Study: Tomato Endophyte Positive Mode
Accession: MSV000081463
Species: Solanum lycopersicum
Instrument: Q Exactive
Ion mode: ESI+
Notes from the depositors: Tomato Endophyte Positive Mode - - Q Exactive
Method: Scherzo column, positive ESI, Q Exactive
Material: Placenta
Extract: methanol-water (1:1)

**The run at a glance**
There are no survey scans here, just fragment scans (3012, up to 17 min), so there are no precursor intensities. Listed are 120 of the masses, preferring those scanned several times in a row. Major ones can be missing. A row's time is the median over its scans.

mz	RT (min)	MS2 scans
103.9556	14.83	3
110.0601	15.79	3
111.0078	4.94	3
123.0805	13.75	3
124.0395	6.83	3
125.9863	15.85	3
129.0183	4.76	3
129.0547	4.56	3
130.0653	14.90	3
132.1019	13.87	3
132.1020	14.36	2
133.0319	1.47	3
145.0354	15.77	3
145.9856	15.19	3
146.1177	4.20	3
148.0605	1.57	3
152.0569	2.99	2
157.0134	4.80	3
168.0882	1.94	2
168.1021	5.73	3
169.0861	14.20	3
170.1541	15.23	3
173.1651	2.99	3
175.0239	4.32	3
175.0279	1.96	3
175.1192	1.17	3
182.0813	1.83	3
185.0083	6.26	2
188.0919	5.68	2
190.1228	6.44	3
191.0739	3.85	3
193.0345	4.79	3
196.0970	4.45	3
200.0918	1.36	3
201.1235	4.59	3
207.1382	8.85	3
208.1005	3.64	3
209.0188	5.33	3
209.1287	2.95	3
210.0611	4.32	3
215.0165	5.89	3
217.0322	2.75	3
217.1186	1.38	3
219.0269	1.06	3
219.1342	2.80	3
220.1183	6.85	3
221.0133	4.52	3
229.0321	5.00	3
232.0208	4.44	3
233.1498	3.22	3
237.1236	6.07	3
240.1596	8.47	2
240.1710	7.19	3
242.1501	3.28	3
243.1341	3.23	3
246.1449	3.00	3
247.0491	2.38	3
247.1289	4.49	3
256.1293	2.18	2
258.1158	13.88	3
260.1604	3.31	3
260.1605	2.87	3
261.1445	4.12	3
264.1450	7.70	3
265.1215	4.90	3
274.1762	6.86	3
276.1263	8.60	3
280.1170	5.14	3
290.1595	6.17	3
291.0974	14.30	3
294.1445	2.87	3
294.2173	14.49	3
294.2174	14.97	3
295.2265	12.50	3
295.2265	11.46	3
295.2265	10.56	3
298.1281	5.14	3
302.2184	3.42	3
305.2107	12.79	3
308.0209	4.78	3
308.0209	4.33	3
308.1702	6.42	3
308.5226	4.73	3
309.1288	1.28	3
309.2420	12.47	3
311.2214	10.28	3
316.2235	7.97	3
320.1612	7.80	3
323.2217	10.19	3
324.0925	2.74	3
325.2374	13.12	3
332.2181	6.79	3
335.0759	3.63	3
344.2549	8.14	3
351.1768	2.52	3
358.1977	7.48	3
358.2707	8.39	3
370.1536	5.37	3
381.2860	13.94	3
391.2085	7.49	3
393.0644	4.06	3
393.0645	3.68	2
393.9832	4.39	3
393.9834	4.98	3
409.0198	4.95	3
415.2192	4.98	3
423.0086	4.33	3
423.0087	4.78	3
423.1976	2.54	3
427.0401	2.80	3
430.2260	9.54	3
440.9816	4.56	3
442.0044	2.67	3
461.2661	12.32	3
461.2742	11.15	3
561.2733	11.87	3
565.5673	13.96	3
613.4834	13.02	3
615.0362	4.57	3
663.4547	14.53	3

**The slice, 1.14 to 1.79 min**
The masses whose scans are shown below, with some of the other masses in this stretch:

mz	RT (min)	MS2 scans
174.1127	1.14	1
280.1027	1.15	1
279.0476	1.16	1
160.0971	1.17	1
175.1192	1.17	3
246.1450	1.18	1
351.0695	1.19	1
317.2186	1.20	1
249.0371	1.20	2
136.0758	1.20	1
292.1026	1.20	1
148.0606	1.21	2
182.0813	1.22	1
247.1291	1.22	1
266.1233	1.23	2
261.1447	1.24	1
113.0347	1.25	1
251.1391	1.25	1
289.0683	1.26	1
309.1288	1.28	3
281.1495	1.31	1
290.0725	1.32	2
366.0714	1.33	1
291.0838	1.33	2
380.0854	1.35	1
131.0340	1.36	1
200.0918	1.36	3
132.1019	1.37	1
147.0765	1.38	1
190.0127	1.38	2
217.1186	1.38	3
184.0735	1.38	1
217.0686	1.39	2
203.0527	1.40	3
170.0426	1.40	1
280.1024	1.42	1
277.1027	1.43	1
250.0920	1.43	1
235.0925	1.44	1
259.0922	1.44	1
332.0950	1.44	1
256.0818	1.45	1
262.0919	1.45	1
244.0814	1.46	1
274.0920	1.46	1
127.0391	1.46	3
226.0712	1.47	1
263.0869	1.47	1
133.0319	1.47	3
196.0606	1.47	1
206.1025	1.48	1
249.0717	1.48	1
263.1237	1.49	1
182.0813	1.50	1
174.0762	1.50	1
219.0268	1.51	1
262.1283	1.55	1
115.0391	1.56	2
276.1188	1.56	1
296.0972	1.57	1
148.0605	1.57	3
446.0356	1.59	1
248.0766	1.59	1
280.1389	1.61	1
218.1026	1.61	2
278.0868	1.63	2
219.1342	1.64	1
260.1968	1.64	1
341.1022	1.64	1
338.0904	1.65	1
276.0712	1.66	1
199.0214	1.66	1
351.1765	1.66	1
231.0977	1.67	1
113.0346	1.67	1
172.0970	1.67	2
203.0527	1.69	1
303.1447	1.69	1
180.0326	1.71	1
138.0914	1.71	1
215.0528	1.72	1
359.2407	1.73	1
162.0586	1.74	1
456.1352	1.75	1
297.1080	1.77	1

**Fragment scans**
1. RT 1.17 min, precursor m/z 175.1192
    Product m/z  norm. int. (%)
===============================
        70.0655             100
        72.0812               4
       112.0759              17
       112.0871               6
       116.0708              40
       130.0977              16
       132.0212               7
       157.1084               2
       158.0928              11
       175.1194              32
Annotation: Ion formula C6H15N4O2+; adduct and structure open.
Peak assignments:
  175.1194 C6H15N4O2+ (precursor)
  158.0928 C6H12N3O2+ loss of NH3
  130.0977 C5H12N3O+ loss of CH3NO
  116.0708 C5H10NO2+ loss of CH5N3
  112.0871 C5H10N3+ loss of CH5NO2
  70.0655 C4H8N+ loss of C2H7N3O2

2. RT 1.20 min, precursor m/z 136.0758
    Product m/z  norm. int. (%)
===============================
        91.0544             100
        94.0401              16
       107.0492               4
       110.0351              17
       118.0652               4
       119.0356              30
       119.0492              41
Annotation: Ion formula C8H10NO+; adduct and structure open. Possibly formed in the source.
Peak assignments:
  119.0492 C8H7O+ loss of NH3
  118.0652 C8H8N+ loss of H2O
  91.0544 C7H7+ loss of CH3NO

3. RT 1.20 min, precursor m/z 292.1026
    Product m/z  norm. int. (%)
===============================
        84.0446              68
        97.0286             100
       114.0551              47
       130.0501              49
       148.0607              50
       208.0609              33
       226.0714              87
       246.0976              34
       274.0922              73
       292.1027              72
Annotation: Ion formula C11H18NO8+; adduct and structure open.
Peak assignments:
  292.1027 C11H18NO8+ (precursor)
  274.0922 C11H16NO7+ loss of H2O
  246.0976 C10H16NO6+ loss of CH2O2
  226.0714 C10H12NO5+
  208.0609 C10H10NO4+
  148.0607 C5H10NO4+ loss of C6H8O4
  130.0501 C5H8NO3+ loss of C6H10O5
  114.0551 C5H8NO2+ loss of C6H10O6
  97.0286 C5H5O2+ loss of C6H13NO6
  84.0446 C4H6NO+

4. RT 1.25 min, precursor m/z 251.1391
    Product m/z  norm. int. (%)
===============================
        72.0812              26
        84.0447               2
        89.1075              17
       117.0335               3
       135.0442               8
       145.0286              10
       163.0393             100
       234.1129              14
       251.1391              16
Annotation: C13H18N2O3, seen as [M+H]+. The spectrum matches Caffeoyl putrescin, NCCCCNC(=O)C=Cc1ccc(O)c(O)c1 (MSI level 2).
Peak assignments:
  251.1391 C13H19N2O3+ (precursor)
  234.1129 C13H16NO3+ loss of NH3
  163.0393 C9H7O3+ caffeoyl acylium
  135.0442 C8H7O2+ (*C=Cc1ccc(O)c(O)c1)
  117.0335 C8H5O+ loss of C5H14N2O2
  89.1075 C4H13N2+ (*NCCCCN)
  72.0812 C4H10N+ (*CCCCN)

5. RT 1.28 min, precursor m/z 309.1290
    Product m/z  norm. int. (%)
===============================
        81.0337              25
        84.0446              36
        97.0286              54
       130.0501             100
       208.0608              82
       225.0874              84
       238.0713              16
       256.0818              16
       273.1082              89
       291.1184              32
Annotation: C11H21N2O8+; most likely C11H20N2O8 as [M+H]+. No structure assigned.
Candidates for C11H20N2O8 [M+H]+, with the chance of each:
  NC(=O)CCC(NCC(=O)C(O)C(O)C(O)CO)C(=O)O (45%)
  NC(=O)CCC(NC(C=O)C(O)C(O)C(O)CO)C(=O)O (in silico) (3%)
  other (52%)
Peak assignments:
  291.1184 C11H19N2O7+ loss of H2O
  273.1082 C11H17N2O6+ loss of 2 H2O
  256.0818 C11H14NO6+ loss of 2 H2O + NH3
  238.0713 C11H12NO5+
  225.0874 C10H13N2O4+
  208.0608 C10H10NO4+
  130.0501 C5H8NO3+ loss of C6H13NO5
  97.0286 C5H5O2+
  84.0446 C4H6NO+
  81.0337 C5H5O+

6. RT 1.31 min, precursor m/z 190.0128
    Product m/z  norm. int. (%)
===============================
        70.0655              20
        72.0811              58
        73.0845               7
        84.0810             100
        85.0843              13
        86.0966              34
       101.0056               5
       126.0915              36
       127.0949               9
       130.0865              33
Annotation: No annotation.

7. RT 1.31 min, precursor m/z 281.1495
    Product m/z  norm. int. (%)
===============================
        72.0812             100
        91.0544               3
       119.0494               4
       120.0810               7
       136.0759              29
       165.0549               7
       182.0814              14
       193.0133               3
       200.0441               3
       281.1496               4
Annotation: Putatively Val-Tyr (C14H20N2O4, [M+H]+): CC(C)C(N)C(=O)NC(Cc1ccc(O)cc1)C(=O)O A positional isomer or stereoisomer could give the same spectrum.
Peak assignments:
  281.1496 C14H21N2O4+ (precursor)
  182.0814 C9H12NO3+ (*NC(Cc1ccc(O)cc1)C(=O)O)
  165.0549 C9H9O3+ (*C(Cc1ccc(O)cc1)C(=O)O)
  136.0759 C8H10NO+ tyrosine immonium
  119.0494 C8H7O+ loss of C6H14N2O3
  91.0544 C7H7+ benzyl/tropylium
  72.0812 C4H10N+ valine immonium

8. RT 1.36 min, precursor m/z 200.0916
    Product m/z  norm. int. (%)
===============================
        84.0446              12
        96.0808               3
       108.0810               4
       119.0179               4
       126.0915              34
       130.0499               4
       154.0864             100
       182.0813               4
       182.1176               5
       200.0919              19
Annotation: Ion formula C9H14NO4+; adduct and structure open.
Peak assignments:
  200.0919 C9H14NO4+ (precursor)
  154.0864 C8H12NO2+ loss of CH2O2
  130.0499 C5H8NO3+ loss of C4H6O
  126.0915 C7H12NO+ loss of C2H2O3
  108.0810 C7H10N+ loss of C2H4O4
  84.0446 C4H6NO+ loss of C5H8O3

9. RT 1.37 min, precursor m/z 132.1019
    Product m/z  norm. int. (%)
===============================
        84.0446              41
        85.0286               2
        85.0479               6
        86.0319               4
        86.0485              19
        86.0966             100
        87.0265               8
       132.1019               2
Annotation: C6H14NO2+; most likely C6H13NO2 as [M+H]+. No structure assigned. Class: Carboxylic acids and derivatives.
Candidates for C6H13NO2 [M+H]+, with the chance of each:
  Isoleucine, CCC(C)C(N)C(=O)O (12%)
  Leucine, CC(C)CC(N)C(=O)O (4%)
  other (84%)
Peak assignments:
  132.1019 C6H14NO2+ (precursor)
  86.0966 C5H12N+ loss of CH2O2
  84.0446 C4H6NO+

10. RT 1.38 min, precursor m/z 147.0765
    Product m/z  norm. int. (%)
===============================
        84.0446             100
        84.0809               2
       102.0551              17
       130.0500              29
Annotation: Neutral formula C5H10N2O3 ([M+H]+); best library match Glutamine, SMILES N=C(O)CCC(N)C(=O)O.
Peak assignments:
  130.0500 C5H8NO3+ loss of NH3
  102.0551 C4H8NO2+ loss of CH3NO
  84.0446 C4H6NO+ loss of CH5NO2

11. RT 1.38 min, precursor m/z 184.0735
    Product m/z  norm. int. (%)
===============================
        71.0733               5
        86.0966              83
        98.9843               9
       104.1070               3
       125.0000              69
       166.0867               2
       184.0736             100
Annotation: Phosphocholine, C5H15NO4P, [M]+, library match (level 2). SMILES O=P(O)(O)OCC[N+](C)(C)C.
Peak assignments:
  184.0736 C5H15NO4P+ (precursor)
  125.0000 C2H6O4P+ loss of C3H9N
  104.1070 C5H14NO+ choline
  98.9843 H4O4P+ loss of C5H11N
  86.0966 C5H12N+ loss of H3PO4

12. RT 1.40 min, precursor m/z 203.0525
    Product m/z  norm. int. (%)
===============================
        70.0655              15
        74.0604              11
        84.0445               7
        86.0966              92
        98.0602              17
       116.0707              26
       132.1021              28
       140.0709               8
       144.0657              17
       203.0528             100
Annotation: Small ions: 98.0602 C5H8NO+, 84.0445 C4H6NO+.

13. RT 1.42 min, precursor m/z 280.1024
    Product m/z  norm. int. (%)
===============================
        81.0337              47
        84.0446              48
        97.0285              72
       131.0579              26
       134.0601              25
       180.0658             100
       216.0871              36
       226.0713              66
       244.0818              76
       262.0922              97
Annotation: C10H18NO8+; most likely C10H17NO8 as [M+H]+. No structure assigned.
Candidates for C10H17NO8 [M+H]+, with the chance of each:
  O=C(O)CCC(NCC1(O)OCC(O)C1O)C(=O)O (in silico) (7%)
  O=C(O)CCC(NCC(=O)C(O)C(O)CO)C(=O)O (in silico) (4%)
  NC(CCC(=O)O)C(=O)OCC1OC(O)C(O)C1O (4%)
  other (85%)
Peak assignments:
  262.0922 C10H16NO7+ loss of H2O
  244.0818 C10H14NO6+ loss of 2 H2O
  226.0713 C10H12NO5+ loss of 3 H2O
  216.0871 C9H14NO5+ loss of CH2O2 + H2O
  180.0658 C9H10NO3+
  134.0601 C8H8NO+
  97.0285 C5H5O2+ loss of C5H13NO6
  84.0446 C4H6NO+ loss of C6H12O7
  81.0337 C5H5O+ loss of C5H13NO7

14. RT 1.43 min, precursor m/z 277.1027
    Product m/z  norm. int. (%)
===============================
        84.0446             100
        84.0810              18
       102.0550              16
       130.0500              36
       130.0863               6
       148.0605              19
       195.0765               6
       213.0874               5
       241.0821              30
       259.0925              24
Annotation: C10H17N2O7+; most likely C10H16N2O7 as [M+H]+. No structure assigned.
Candidates for C10H16N2O7 [M+H]+, with the chance of each:
  Glu-glu, NC(CCC(=O)O)C(=O)NC(CCC(=O)O)C(=O)O (19%)
  .gamma.-Glutamyl-L-glutamic Acid, NC(CCC(=O)NC(CCC(=O)O)C(=O)O)C(=O)O (4%)
  other (77%)
Peak assignments:
  259.0925 C10H15N2O6+ loss of H2O
  241.0821 C10H13N2O5+ loss of 2 H2O
  213.0874 C9H13N2O4+ loss of CH2O2 + H2O
  195.0765 C9H11N2O3+
  148.0605 C5H10NO4+ loss of C5H7NO3
  130.0863 C6H12NO2+ loss of C4H5NO5
  130.0500 C5H8NO3+ loss of C5H9NO4
  102.0550 C4H8NO2+ loss of C6H9NO5
  84.0810 C5H10N+ loss of C5H7NO7
  84.0446 C4H6NO+ loss of C6H11NO6

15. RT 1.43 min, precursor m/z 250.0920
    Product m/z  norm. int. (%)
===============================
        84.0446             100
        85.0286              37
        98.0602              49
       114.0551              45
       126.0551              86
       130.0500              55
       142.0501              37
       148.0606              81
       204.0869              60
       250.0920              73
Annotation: C9H16NO7+; most likely C9H15NO7 as [M+H]+. No structure assigned.
Candidates for C9H15NO7 [M+H]+, with the chance of each:
  O=C(O)CCC(NCCC(O)C(=O)O)C(=O)O (in silico) (15%)
  CC(N=CC1(O)OCC(O)C(O)C1O)C(=O)O (3%)
  O=C(O)CCC(NCC(O)CC(=O)O)C(=O)O (in silico) (3%)
  other (79%)
Peak assignments:
  250.0920 C9H16NO7+ (precursor)
  204.0869 C8H14NO5+ loss of CH2O2
  148.0606 C5H10NO4+ loss of C4H6O3
  142.0501 C6H8NO3+ loss of C3H8O4
  130.0500 C5H8NO3+ loss of C4H8O4
  126.0551 C6H8NO2+ loss of C3H8O5
  114.0551 C5H8NO2+ loss of C4H8O5
  98.0602 C5H8NO+ loss of C4H8O6
  85.0286 C4H5O2+ loss of C5H11NO5
  84.0446 C4H6NO+ loss of C5H10O6

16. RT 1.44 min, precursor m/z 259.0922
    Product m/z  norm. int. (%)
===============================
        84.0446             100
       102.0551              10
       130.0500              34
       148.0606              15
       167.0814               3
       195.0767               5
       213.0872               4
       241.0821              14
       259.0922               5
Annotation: Elutes with scan 14, and the two masses fit one molecule, C10H16N2O7, as [M+H]+ there and [M+H-H2O]+ here. The ion is then C10H15N2O6+.
Peak assignments:
  259.0922 C10H15N2O6+ (precursor)
  241.0821 C10H13N2O5+ loss of H2O
  195.0767 C9H11N2O3+ loss of CH2O2 + H2O
  148.0606 C5H10NO4+ loss of C5H5NO2
  130.0500 C5H8NO3+ loss of C5H7NO3
  102.0551 C4H8NO2+ loss of C6H7NO4
  84.0446 C4H6NO+ loss of C6H9NO5

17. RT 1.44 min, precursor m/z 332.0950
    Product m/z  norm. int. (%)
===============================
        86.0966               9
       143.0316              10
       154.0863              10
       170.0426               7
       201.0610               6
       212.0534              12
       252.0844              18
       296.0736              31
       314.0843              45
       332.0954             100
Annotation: Tentatively O=CC(NC(CCC(=O)O)C(=O)O)C(O)C(O)C(O)CO or a related isomer (C11H19NO9, [M+Na]+). Class: Carboxylic acids and derivatives.
Candidates for C11H19NO9 [M+Na]+, with the chance of each:
  O=CC(NC(CCC(=O)O)C(=O)O)C(O)C(O)C(O)CO (19%)
  4-amino-6,8,9,10,11-pentahydroxy-5,7-dioxoundecanoic acid, NC(CCC(=O)O)C(=O)C(O)C(=O)C(O)C(O)C(O)CO (7%)
  O=CCNC(C(O)CC(=O)C(=O)O)C(O)C(O)C(O)CO (6%)
  other (68%)
Peak assignments:
  332.0954 C11H19NNaO9+ (precursor)
  314.0843 C11H17NNaO8+ loss of H2O
  252.0844 C10H15NNaO5+ loss of CH4O4
  212.0534 C7H11NNaO5+ loss of C4H8O4
  201.0610 C5H13O8+ loss of C6H6NNaO
  170.0426 C5H9NNaO4+ loss of C6H10O5
  154.0863 C8H12NO2+ loss of C3H7NaO7
  143.0316 C4H8NaO4+ loss of C7H11NO5
  86.0966 C5H12N+

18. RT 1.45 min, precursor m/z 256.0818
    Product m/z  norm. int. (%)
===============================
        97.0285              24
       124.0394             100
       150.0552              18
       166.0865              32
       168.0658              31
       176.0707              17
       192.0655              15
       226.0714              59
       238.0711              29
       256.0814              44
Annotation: Ion formula C11H14NO6+; adduct and structure open.
Candidates, with the chance of each:
  ribosylnicotinic acid, O=C([O-])c1ccc[n+](C2OC(CO)C(O)C2O)c1 as [M+H]+ (7%)
  O=C(CN1C(=O)CCC1C(=O)O)C(O)C(O)C(O)CO as [M+H-2H2O]+ (3%)
  other (90%)
Peak assignments:
  256.0814 C11H14NO6+ (precursor)
  238.0711 C11H12NO5+ loss of H2O
  226.0714 C10H12NO5+ loss of CH2O
  192.0655 C10H10NO3+ loss of CH2O2 + H2O
  176.0707 C10H10NO2+ loss of CH4O4
  168.0658 C8H10NO3+ loss of C3H4O3
  166.0865 C9H12NO2+ loss of C2H2O4
  150.0552 C8H8NO2+ loss of C3H6O4
  124.0394 C6H6NO2+ loss of C5H8O4
  97.0285 C5H5O2+ loss of C6H9NO4

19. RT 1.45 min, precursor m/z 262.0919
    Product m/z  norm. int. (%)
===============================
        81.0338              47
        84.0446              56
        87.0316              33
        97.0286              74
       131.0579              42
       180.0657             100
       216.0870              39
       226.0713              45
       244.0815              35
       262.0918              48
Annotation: Appears at about the same time as scan 13, and the two masses fit one molecule, C10H17NO8, as [M+H]+ there and [M+H-H2O]+ here. The ion is then C10H16NO7+.
Peak assignments:
  262.0918 C10H16NO7+ (precursor)
  244.0815 C10H14NO6+ loss of H2O
  226.0713 C10H12NO5+ loss of 2 H2O
  216.0870 C9H14NO5+ loss of CH2O2
  180.0657 C9H10NO3+
  97.0286 C5H5O2+ loss of C5H11NO5
  84.0446 C4H6NO+ loss of C6H10O6
  81.0338 C5H5O+ loss of C5H11NO6

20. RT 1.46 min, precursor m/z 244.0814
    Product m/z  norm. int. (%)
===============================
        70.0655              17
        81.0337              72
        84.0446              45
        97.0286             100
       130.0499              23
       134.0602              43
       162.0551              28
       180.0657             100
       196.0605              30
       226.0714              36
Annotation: Elutes with scan 13, and the two masses fit one molecule, C10H17NO8, as [M+H]+ there and [M+H-2H2O]+ here. So this ion is probably C10H14NO6+.
Peak assignments:
  226.0714 C10H12NO5+ loss of H2O
  196.0605 C9H10NO4+ loss of CH4O2
  180.0657 C9H10NO3+ loss of CH2O2 + H2O
  162.0551 C9H8NO2+
  134.0602 C8H8NO+ loss of C2H6O5
  130.0499 C5H8NO3+ loss of C5H6O3
  97.0286 C5H5O2+ loss of C5H9NO4
  84.0446 C4H6NO+ loss of C6H8O5
  81.0337 C5H5O+ loss of C5H9NO5
  70.0655 C4H8N+ loss of C6H6O6

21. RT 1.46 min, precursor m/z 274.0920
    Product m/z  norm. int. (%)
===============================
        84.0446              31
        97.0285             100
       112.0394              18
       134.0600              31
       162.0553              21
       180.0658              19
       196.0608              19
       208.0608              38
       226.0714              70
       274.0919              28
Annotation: Ion formula C11H16NO7+; adduct and structure open.
Peak assignments:
  274.0919 C11H16NO7+ (precursor)
  226.0714 C10H12NO5+ loss of CH4O2
  208.0608 C10H10NO4+
  196.0608 C9H10NO4+ loss of C2H6O3
  180.0658 C9H10NO3+ loss of C2H6O4
  162.0553 C9H8NO2+
  134.0600 C8H8NO+ loss of C3H8O6
  112.0394 C5H6NO2+ loss of C6H10O5
  97.0285 C5H5O2+ loss of C6H11NO5
  84.0446 C4H6NO+ loss of C7H10O6

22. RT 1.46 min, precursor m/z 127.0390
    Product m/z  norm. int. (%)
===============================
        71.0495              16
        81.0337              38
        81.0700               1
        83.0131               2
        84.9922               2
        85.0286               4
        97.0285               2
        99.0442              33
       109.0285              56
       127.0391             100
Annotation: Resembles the [M+H]+ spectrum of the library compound (Cc1cc(O)c(C)o1, m/z 113.0597); the precursor differs by +O -H2. That gives C6H6O3 ([M+H]+). Probably CH2 oxidized to a carbonyl; the site is not known. The link is tentative.
Peak assignments:
  127.0391 C6H7O3+ (precursor)
  109.0285 C6H5O2+ loss of H2O
  99.0442 C5H7O2+ loss of CO
  85.0286 C4H5O2+ loss of C2H2O
  84.9922 C3HO3+ loss of C3H6
  83.0131 C4H3O2+ loss of C2H4O
  81.0337 C5H5O+ loss of CH2O2
  71.0495 C4H7O+ loss of C2O2

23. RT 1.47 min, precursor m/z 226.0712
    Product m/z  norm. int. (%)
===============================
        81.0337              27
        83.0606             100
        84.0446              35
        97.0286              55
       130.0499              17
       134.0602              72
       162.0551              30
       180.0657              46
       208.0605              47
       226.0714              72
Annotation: Ion formula C10H12NO5+; adduct and structure open.
Peak assignments:
  226.0714 C10H12NO5+ (precursor)
  208.0605 C10H10NO4+ loss of H2O
  180.0657 C9H10NO3+ loss of CH2O2
  162.0551 C9H8NO2+ loss of CH2O2 + H2O
  134.0602 C8H8NO+ loss of C2H4O4
  130.0499 C5H8NO3+ loss of C5H4O2
  97.0286 C5H5O2+ loss of C5H7NO3
  84.0446 C4H6NO+ loss of C6H6O4
  81.0337 C5H5O+ loss of C5H7NO4

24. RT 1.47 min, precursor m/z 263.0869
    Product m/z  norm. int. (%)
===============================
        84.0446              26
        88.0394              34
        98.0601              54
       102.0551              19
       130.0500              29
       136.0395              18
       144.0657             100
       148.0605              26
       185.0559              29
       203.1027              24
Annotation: C9H15N2O7+; most likely C9H14N2O7 as [M+H]+. No structure assigned.
Peak assignments:
  185.0559 C7H9N2O4+ loss of C2H6O3
  148.0605 C5H10NO4+ loss of C4H5NO3
  144.0657 C6H10NO3+ loss of C3H5NO4
  136.0395 C7H6NO2+
  130.0500 C5H8NO3+ loss of C4H7NO4
  102.0551 C4H8NO2+ loss of C5H7NO5
  98.0601 C5H8NO+ loss of C4H7NO6
  88.0394 C3H6NO2+ loss of C6H9NO5
  84.0446 C4H6NO+ loss of C5H9NO6

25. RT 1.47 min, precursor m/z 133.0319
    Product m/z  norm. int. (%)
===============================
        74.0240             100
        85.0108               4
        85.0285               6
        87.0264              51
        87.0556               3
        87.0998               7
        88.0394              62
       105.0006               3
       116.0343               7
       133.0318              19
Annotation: Ion formula C5H9O2S+; adduct and structure open. This scan alone may not settle the call. Some main peaks are unassigned, so the spectrum may be mixed.

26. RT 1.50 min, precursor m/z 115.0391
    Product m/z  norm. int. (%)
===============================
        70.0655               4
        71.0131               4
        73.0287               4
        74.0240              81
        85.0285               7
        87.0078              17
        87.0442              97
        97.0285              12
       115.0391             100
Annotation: C5H7O3+; most likely C5H6O3 as [M+H]+. No structure assigned.
Candidates for C5H6O3 [M+H]+, with the chance of each:
  2,3-dihydro-1,4-dioxepin-5-one, O=C1C=COCCO1 (13%)
  2H-pyran-4,5-diol, OC1=CCOC=C1O (3%)
  other (84%)
Peak assignments:
  115.0391 C5H7O3+ (precursor)
  97.0285 C5H5O2+ loss of H2O
  87.0442 C4H7O2+ loss of CO
  87.0078 C3H3O3+ loss of C2H4
  85.0285 C4H5O2+ loss of CH2O
  73.0287 C3H5O2+ loss of C2H2O
  71.0131 C3H3O2+ loss of C2H4O

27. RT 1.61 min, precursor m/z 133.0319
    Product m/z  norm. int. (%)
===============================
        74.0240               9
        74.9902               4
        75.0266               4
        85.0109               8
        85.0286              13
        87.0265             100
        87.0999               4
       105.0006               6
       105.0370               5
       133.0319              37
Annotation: C5H9O2S+; most likely C5H8O2S as [M+H]+. No structure assigned.
Candidates for C5H8O2S [M+H]+, with the chance of each:
  3-methylsulfanyloxolan-2-one, CSC1CCOC1=O (31%)
  other (69%)
Peak assignments:
  133.0319 C5H9O2S+ (precursor)
  105.0370 C4H9OS+ loss of CO
  105.0006 C3H5O2S+ loss of C2H4
  87.0265 C4H7S+ loss of CH2O2
  85.0286 C4H5O2+ loss of CH4S
  85.0109 C4H5S+ loss of CH4O2
  74.9902 C2H3OS+ loss of C3H6O

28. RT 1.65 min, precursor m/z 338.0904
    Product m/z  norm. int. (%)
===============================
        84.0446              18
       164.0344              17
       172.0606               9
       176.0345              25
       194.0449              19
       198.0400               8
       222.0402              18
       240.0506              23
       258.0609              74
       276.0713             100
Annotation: Precursor ion composition C12H20NO8S+; no structure assigned.
Peak assignments:
  276.0713 C10H14NO8+ loss of C2H6S
  258.0609 C10H12NO7+
  240.0506 C10H10NO6+
  222.0402 C10H8NO5+
  198.0400 C8H8NO5+
  194.0449 C9H8NO4+
  176.0345 C9H6NO3+
  172.0606 C7H10NO4+ loss of C5H10O4S
  164.0344 C8H6NO3+
  84.0446 C4H6NO+

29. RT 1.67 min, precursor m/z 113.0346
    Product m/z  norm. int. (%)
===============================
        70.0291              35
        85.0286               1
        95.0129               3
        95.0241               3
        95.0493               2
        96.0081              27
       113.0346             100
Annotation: C4H5N2O2+; most likely C4H4N2O2 as [M+H]+. No structure assigned.
Candidates for C4H4N2O2 [M+H]+, with the chance of each:
  Uracil, O=c1cc[nH]c(=O)[nH]1 (22%)
  4-iminooxazin-3-one, N=c1cco[nH]c1=O (5%)
  other (73%)
Peak assignments:
  113.0346 C4H5N2O2+ (precursor)
  96.0081 C4H2NO2+ loss of NH3
  95.0241 C4H3N2O+ loss of H2O
  70.0291 C3H4NO+ loss of HNCO

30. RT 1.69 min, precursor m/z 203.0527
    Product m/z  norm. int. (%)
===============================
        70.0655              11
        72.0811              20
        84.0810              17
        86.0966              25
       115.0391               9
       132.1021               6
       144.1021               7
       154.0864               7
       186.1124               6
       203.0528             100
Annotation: Unknown.

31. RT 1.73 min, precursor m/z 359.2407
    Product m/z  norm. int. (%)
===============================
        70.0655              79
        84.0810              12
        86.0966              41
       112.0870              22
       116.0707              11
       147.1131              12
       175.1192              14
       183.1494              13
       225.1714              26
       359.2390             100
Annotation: C15H31N6O4+; most likely C15H30N6O4 as [M+H]+. No structure assigned.
Candidates for C15H30N6O4 [M+H]+, with the chance of each:
  Arg-Leu-Ala, CC(C)CC(NC(=O)C(N)CCCN=C(N)N)C(=O)NC(C)C(=O)O (16%)
  Arg-Ile-Ala, CCC(C)C(NC(=O)C(N)CCCN=C(N)N)C(=O)NC(C)C(=O)O (9%)
  other (75%)
Peak assignments:
  359.2390 C15H31N6O4+ (precursor)
  225.1714 C11H21N4O+ loss of C4H10N2O3
  183.1494 C10H19N2O+ loss of C5H12N4O3
  175.1192 C6H15N4O2+ loss of C9H16N2O2
  147.1131 C6H15N2O2+
  116.0707 C5H10NO2+
  112.0870 C5H10N3+
  86.0966 C5H12N+
  84.0810 C5H10N+
  70.0655 C4H8N+

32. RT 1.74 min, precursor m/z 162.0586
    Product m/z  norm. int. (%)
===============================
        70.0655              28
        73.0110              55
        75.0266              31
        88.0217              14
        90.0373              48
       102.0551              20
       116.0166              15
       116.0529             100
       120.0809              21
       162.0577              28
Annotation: Ion formula C6H12NO2S+; adduct and structure open.
Candidates for C6H11NO2S [M+H]+, with the chance of each:
  2-methyl-1,3-thiazinane-4-carboxylic acid, CC1NC(C(=O)O)CCS1 (7%)
  2-(ethenylamino)-4-sulfanylbutanoic acid, C=CNC(CCS)C(=O)O (6%)
  O=C1SCCC1NCCO (in silico) (5%)
  other (82%)
Peak assignments:
  162.0577 C6H12NO2S+ (precursor)
  116.0529 C5H10NS+ loss of CH2O2
  116.0166 C4H6NOS+ loss of C2H6O
  102.0551 C4H8NO2+ loss of C2H4S
  90.0373 C3H8NS+ loss of C3H4O2
  88.0217 C3H6NS+ loss of C3H6O2
  75.0266 C3H7S+ loss of C3H5NO2
  73.0110 C3H5S+ loss of C3H7NO2
  70.0655 C4H8N+ loss of C2H4O2S

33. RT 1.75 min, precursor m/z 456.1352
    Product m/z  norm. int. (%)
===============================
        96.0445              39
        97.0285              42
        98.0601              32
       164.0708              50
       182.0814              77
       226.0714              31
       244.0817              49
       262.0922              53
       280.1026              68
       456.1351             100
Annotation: Ion formula C16H26NO14+; adduct and structure open.
Peak assignments:
  456.1351 C16H26NO14+ (precursor)
  280.1026 C10H18NO8+ loss of C6H8O6
  262.0922 C10H16NO7+ loss of C6H10O7
  244.0817 C10H14NO6+
  226.0714 C10H12NO5+
  182.0814 C9H12NO3+
  164.0708 C9H10NO2+
  98.0601 C5H8NO+
  97.0285 C5H5O2+
  96.0445 C5H6NO+

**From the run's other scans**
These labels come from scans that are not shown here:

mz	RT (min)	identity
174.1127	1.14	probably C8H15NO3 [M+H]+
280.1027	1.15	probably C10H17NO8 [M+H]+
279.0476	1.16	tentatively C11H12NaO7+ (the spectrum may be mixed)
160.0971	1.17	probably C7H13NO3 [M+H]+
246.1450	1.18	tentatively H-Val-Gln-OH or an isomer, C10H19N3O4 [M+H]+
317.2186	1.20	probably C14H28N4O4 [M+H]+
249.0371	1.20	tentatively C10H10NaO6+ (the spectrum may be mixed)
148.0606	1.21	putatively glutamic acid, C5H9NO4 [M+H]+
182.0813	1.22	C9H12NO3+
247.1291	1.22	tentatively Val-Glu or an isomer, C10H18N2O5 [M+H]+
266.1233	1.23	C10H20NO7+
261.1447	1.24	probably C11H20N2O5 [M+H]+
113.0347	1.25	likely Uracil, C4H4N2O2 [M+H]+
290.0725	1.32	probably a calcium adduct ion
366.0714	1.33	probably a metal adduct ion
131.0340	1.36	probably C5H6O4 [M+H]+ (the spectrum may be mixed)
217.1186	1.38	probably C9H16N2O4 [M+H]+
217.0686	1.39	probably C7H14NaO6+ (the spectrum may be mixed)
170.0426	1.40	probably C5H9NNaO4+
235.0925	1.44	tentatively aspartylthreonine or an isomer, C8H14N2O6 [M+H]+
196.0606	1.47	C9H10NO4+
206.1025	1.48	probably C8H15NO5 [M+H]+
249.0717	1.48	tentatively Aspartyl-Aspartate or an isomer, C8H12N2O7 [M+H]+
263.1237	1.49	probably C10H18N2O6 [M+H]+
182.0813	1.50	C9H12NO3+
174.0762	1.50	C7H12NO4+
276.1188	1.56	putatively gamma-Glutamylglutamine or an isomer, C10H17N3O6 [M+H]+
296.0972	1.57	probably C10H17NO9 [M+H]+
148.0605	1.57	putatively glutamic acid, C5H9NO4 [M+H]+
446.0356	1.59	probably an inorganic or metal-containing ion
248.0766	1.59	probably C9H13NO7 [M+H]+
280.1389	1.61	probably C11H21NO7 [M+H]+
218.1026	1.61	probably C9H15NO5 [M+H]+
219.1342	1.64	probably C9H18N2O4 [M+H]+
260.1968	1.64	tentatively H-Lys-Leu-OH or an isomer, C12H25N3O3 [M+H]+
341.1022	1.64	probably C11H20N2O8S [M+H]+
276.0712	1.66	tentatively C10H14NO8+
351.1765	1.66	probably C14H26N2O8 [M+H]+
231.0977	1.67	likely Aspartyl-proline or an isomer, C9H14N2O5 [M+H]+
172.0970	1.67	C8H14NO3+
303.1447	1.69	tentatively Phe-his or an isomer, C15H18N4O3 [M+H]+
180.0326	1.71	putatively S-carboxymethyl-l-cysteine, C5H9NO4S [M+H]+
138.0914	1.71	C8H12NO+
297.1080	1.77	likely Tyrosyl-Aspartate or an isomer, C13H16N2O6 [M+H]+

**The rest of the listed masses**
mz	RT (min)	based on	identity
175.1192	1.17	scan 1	C6H15N4O2+
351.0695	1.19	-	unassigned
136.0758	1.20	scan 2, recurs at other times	C8H10NO+ (perhaps background, or a peak's tail)
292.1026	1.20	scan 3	C11H18NO8+
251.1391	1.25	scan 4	putatively Caffeoyl putrescin, C13H18N2O3 [M+H]+
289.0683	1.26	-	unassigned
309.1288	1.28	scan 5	probably C11H20N2O8 [M+H]+
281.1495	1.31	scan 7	putatively Val-Tyr, C14H20N2O4 [M+H]+
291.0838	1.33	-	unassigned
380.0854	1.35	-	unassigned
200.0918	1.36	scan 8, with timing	probably [M+H-NH3]+ of the molecule that gives 217.1186 (C9H16N2O4)
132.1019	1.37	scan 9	probably C6H13NO2 [M+H]+
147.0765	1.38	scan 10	putatively Glutamine, C5H10N2O3 [M+H]+
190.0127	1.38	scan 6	unassigned
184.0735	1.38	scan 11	putatively Phosphocholine, C5H15NO4P [M]+
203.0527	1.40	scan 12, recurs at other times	unassigned (perhaps background, or a peak's tail)
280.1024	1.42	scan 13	probably C10H17NO8 [M+H]+
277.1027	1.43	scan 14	probably C10H16N2O7 [M+H]+
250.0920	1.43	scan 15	probably C9H15NO7 [M+H]+
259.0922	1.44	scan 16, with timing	probably [M+H-H2O]+ of the molecule that gives 277.1027 (C10H16N2O7)
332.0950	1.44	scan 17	tentatively O=CC(NC(CCC(=O)O)C(=O)O)C(O)C(O)C(O)CO or an isomer, C11H19NO9 [M+Na]+
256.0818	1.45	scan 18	C11H14NO6+
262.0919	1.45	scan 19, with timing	probably [M+H-H2O]+ of the molecule that gives 280.1024 (C10H17NO8)
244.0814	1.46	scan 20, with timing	probably [M+H-2H2O]+ of the molecule that gives 280.1024 (C10H17NO8)
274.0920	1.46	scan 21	C11H16NO7+
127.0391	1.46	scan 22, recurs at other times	probably C6H6O3 [M+H]+ (perhaps background, or a peak's tail)
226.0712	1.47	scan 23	C10H12NO5+
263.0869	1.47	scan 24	probably C9H14N2O7 [M+H]+
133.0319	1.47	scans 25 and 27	probably C5H8O2S [M+H]+
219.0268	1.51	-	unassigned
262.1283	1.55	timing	probably [M+H-H2O]+ of the molecule that gives 280.1389 (C11H21NO7)
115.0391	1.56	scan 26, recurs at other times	probably C5H6O3 [M+H]+ (perhaps background, or a peak's tail)
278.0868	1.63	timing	probably [M+H-H2O]+ of the molecule that gives 296.0972 (C10H17NO9)
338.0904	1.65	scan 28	C12H20NO8S+
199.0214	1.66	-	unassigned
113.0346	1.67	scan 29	probably C4H4N2O2 [M+H]+
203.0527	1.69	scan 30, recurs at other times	unassigned (perhaps background, or a peak's tail)
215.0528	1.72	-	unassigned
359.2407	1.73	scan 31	probably C15H30N6O4 [M+H]+
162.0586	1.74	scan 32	C6H12NO2S+
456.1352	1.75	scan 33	C16H26NO14+

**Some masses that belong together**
- At 1.38 min, 2 masses probably come from one molecule, C9H16N2O4: 217.1186 [M+H]+ and 200.0918 [M+H-NH3]+.
- At 1.42 min, 3 masses probably come from one molecule, C10H17NO8: 280.1024 [M+H]+, 262.0919 [M+H-H2O]+ and 244.0814 [M+H-2H2O]+.
- At 1.43 min, 2 masses probably come from one molecule, C10H16N2O7: 277.1027 [M+H]+ and 259.0922 [M+H-H2O]+.
- At 1.57 min, 2 masses probably come from one molecule, C10H17NO9: 296.0972 [M+H]+ and 278.0868 [M+H-H2O]+.
- At 1.61 min, 2 masses probably come from one molecule, C11H21NO7: 280.1389 [M+H]+ and 262.1283 [M+H-H2O]+.